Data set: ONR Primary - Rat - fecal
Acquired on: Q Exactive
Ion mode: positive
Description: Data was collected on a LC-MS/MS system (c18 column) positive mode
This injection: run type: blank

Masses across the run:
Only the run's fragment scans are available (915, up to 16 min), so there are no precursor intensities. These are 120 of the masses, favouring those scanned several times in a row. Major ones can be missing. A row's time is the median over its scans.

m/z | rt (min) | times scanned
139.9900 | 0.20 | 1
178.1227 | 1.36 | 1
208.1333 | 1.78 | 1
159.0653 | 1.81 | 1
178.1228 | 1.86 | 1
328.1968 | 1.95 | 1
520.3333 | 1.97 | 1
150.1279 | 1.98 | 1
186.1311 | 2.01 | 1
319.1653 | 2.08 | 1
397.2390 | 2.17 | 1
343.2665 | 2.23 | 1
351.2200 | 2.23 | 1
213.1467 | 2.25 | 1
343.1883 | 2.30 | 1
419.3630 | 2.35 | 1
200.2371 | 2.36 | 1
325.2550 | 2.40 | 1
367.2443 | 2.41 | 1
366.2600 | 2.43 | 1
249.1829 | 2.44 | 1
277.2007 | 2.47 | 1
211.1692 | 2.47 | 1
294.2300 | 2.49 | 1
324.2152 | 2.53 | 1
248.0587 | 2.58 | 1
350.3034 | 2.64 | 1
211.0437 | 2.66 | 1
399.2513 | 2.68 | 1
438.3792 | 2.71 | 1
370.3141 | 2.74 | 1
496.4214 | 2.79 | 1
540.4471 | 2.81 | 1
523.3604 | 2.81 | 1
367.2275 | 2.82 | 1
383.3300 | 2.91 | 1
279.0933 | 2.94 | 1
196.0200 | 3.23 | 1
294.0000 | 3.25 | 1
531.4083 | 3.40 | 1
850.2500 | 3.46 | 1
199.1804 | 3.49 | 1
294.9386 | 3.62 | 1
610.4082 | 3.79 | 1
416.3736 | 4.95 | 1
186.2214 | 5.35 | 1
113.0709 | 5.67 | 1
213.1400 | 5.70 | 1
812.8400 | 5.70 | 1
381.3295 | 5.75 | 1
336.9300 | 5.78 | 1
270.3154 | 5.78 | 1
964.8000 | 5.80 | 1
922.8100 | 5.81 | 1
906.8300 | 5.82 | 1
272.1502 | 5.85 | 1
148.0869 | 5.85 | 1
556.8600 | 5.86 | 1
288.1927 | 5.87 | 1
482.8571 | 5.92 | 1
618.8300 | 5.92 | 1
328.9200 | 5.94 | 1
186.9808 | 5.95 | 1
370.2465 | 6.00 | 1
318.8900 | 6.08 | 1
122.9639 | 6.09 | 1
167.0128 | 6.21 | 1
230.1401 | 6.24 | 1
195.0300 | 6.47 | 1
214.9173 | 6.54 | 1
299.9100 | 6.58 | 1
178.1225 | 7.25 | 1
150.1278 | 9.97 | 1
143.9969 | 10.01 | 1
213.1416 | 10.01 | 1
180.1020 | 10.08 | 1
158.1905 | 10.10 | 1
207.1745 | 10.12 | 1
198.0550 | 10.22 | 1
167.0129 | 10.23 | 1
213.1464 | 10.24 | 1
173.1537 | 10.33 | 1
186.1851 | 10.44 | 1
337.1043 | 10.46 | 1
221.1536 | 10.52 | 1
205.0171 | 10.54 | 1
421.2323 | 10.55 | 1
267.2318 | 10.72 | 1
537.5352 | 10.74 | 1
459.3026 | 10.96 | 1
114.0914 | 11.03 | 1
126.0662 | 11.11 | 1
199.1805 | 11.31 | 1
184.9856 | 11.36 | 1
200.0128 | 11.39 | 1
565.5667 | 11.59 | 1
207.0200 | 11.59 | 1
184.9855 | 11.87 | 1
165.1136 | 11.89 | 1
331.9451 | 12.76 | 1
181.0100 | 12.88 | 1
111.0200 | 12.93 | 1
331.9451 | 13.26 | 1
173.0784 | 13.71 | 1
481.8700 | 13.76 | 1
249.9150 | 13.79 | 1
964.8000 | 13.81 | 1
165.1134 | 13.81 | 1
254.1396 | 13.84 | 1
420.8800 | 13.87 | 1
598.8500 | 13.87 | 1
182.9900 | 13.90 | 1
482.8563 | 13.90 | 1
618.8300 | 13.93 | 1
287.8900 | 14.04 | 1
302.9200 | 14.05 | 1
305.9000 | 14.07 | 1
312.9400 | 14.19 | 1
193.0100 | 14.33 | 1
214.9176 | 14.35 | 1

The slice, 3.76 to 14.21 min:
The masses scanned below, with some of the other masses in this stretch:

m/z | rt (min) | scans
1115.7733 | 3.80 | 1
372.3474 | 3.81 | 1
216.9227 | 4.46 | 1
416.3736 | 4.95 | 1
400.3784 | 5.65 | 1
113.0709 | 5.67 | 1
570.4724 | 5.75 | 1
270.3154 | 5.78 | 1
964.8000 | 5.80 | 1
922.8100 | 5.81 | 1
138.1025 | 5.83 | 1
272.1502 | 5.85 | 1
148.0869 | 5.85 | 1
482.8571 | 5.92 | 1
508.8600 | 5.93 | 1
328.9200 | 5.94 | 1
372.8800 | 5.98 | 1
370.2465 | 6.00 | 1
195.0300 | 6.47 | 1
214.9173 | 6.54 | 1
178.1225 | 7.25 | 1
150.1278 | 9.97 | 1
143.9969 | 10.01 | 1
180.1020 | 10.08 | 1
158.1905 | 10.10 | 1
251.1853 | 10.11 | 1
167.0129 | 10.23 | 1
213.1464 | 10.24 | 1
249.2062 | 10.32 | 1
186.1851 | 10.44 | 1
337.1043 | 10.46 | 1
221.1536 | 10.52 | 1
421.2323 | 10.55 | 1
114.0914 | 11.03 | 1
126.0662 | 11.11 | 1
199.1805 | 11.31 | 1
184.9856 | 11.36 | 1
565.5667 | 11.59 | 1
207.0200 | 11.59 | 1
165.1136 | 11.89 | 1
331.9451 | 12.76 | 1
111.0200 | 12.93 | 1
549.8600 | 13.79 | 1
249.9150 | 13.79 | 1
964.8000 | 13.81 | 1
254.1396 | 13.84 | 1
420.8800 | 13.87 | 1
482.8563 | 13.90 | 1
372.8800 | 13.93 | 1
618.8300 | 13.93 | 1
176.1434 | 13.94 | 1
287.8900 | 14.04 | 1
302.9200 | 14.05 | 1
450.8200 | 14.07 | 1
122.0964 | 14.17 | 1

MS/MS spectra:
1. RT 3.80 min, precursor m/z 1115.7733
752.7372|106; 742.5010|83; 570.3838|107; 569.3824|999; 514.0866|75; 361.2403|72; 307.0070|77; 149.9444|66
Tentative composition C66H108NaO12+. This ion alone may not settle the call. Much of the strong signal is not assigned to this ion.

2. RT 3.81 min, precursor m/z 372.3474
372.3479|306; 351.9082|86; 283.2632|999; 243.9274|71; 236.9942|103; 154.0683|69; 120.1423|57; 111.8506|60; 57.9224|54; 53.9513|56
Tentative composition C22H46NO3+. Estimated probability 0.73.
Assigned peaks:
  283.2632 C18H35O2+ (C4H11NO lost)
  372.3479 C22H46NO3+ precursor

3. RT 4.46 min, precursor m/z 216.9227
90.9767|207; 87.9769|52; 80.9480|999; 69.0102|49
Reads as inorganic or metal-containing ion. Estimated probability 0.65.

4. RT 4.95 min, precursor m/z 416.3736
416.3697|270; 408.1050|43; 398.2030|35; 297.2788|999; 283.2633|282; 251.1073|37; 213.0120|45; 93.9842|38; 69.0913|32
Ion formula C24H50NO4+; adduct and structure open. Estimated probability 0.97.
Assigned peaks:
  283.2633 C18H35O2+
  297.2788 C19H37O2+
  416.3697 C24H50NO4+ precursor

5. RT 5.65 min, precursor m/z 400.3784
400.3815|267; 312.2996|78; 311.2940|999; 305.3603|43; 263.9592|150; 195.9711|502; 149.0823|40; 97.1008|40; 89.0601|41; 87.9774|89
Ion formula C24H50NO3+; adduct and structure open. Estimated probability 0.93.
Assigned peaks:
  311.2940 C20H39O2+ (C4H11NO lost)
  400.3815 C24H50NO3+ precursor

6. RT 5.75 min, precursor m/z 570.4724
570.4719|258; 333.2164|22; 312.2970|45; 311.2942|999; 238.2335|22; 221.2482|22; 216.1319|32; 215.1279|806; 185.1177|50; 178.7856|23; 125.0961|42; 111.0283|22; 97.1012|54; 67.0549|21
Precursor ion composition C33H64NO6+; no structure assigned.
Assigned peaks:
  97.1012 C7H13+
  125.0961 C8H13O+
  185.1177 C10H17O3+
  215.1279 C11H19O4+
  311.2942 C20H39O2+
  570.4719 C33H64NO6+ precursor

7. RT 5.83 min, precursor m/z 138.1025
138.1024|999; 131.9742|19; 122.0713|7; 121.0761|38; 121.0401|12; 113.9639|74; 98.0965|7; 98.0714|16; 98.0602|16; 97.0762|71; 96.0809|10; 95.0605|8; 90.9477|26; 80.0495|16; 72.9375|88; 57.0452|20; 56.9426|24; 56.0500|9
Ion formula C7H12N3+; adduct and structure open.

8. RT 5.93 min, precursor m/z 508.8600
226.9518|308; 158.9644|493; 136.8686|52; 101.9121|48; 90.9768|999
Reads as inorganic or metal-containing ion. Estimated probability 0.80.

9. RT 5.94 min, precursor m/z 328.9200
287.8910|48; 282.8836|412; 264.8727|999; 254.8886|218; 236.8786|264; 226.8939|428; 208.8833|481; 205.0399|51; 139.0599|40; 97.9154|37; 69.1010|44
Reads as inorganic or metal-containing ion. Estimated probability 0.80.

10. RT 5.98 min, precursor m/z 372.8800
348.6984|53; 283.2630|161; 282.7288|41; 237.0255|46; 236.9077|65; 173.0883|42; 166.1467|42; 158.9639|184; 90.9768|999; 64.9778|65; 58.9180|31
Reads as inorganic or metal-containing ion. Estimated probability 0.80.

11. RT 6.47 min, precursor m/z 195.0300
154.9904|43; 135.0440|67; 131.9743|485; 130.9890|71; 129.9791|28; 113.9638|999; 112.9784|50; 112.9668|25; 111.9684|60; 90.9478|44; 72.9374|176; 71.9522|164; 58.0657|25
Reads as inorganic or metal-containing ion. Estimated probability 0.80.

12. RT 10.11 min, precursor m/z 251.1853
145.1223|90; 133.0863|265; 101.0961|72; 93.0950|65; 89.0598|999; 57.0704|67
[M+H]+ of Tetraethyleneglycol monobutyl ether (C12H26O5); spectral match. CCCCOCCOCCOCCOCCO.
Assigned peaks:
  57.0704 C4H9+ (*CCCC)
  89.0598 C4H9O2+ (*CCOCCO)
  101.0961 C6H13O+ (*CCOCCCC)
  133.0863 C6H13O3+ (*CCOCCOCCO)
  145.1223 C8H17O2+ (*CCOCCOCCCC)

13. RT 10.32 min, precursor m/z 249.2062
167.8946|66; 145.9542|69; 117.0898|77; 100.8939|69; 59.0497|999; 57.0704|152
Ion C13H29O4+, likely [M+H]+ of C13H28O4; structure open. Estimated probability 0.97. Class: Organooxygen compounds.
Assigned peaks:
  57.0704 C4H9+
  59.0497 C3H7O+
Structure candidates for C13H28O4 [M+H]+, most likely first:
  Tri(propylene glycol) butyl ether, CCCCOCC(C)OCC(C)OCC(C)O: 0.11
  2-[2-(2-butoxypropoxy)propoxy]propan-1-ol, CCCCOC(C)COC(C)COC(C)CO: 0.04
  3-[3-(3-butoxypropoxy)propoxy]propan-1-ol, CCCCOCCCOCCCOCCCO: 0.03
  none of these: 0.82

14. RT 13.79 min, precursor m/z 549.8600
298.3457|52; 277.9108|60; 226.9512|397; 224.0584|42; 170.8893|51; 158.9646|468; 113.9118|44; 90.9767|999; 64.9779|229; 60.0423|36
Reads as inorganic or metal-containing ion. Estimated probability 0.80.

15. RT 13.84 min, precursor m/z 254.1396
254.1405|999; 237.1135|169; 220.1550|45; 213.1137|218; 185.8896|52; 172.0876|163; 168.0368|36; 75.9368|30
Ion formula C14H16N5+; adduct and structure open. Estimated probability 0.98.
Assigned peaks:
  172.0876 C10H10N3+ (C4H6N2 lost)
  213.1137 C12H13N4+ (C2H3N lost)
  237.1135 C14H13N4+ (NH3 lost)
  254.1405 C14H16N5+ precursor

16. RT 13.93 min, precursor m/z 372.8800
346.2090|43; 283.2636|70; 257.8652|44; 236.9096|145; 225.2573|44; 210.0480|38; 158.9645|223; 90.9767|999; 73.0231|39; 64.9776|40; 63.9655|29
Reads as inorganic or metal-containing ion. Estimated probability 0.80.

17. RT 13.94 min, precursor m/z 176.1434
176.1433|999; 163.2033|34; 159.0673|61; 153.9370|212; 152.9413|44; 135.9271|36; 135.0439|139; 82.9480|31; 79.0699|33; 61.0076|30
Tentative composition C12H18N+.

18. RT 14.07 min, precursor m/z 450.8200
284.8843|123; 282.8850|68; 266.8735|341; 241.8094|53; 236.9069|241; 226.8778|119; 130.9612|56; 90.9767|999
Reads as inorganic or metal-containing ion. Estimated probability 0.65.

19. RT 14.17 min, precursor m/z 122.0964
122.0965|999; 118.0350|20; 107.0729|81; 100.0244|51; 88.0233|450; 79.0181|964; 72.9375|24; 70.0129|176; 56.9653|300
Tentative composition C8H12N+. This spectrum alone may not be enough to confirm it. Much of the strong signal is not assigned to this ion.

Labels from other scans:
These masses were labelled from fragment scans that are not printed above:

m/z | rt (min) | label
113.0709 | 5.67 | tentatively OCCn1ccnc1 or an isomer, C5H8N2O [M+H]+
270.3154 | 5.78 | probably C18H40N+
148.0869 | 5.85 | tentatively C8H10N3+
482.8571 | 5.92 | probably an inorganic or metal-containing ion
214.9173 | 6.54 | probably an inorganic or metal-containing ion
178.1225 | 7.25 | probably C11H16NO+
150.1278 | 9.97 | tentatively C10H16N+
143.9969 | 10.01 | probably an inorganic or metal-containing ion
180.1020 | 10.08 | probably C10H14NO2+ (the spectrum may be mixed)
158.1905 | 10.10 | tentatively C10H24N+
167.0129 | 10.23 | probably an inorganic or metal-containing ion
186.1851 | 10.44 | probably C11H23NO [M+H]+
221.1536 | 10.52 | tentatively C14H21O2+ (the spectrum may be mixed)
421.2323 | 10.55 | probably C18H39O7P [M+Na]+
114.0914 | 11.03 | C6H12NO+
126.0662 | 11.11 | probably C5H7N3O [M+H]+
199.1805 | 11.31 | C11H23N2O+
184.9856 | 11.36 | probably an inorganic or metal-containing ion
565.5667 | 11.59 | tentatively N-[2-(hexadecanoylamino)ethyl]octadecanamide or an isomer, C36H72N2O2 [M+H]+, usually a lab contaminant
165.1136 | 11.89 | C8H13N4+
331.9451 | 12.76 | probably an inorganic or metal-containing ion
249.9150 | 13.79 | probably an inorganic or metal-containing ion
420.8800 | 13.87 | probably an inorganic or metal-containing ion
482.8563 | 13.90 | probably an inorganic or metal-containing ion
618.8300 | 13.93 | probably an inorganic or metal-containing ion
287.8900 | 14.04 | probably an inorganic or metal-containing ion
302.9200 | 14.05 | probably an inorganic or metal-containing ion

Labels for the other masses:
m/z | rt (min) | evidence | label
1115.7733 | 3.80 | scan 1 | tentatively C66H108NaO12+ (the spectrum may be mixed)
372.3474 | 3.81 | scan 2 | tentatively C22H46NO3+
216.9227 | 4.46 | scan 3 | probably an inorganic or metal-containing ion
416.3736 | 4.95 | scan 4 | C24H50NO4+
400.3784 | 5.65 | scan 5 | C24H50NO3+
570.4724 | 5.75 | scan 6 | C33H64NO6+
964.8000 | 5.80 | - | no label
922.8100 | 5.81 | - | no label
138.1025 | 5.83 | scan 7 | probably C7H12N3+
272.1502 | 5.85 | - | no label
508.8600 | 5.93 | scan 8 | probably an inorganic or metal-containing ion
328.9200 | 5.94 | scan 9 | probably an inorganic or metal-containing ion
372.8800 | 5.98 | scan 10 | probably an inorganic or metal-containing ion
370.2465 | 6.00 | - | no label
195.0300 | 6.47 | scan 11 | probably an inorganic or metal-containing ion
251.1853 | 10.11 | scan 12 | putatively Tetraethyleneglycol monobutyl ether, C12H26O5 [M+H]+, usually a lab contaminant
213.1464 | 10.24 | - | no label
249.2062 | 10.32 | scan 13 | probably C13H28O4 [M+H]+
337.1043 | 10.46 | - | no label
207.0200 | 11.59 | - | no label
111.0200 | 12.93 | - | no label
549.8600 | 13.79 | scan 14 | probably an inorganic or metal-containing ion
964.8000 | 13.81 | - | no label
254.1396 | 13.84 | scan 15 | C14H16N5+
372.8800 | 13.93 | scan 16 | probably an inorganic or metal-containing ion
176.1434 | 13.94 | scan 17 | tentatively C12H18N+
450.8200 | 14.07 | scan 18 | probably an inorganic or metal-containing ion
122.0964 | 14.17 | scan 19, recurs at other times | tentatively C8H12N+ (the spectrum may be mixed) (perhaps background, or a peak's tail)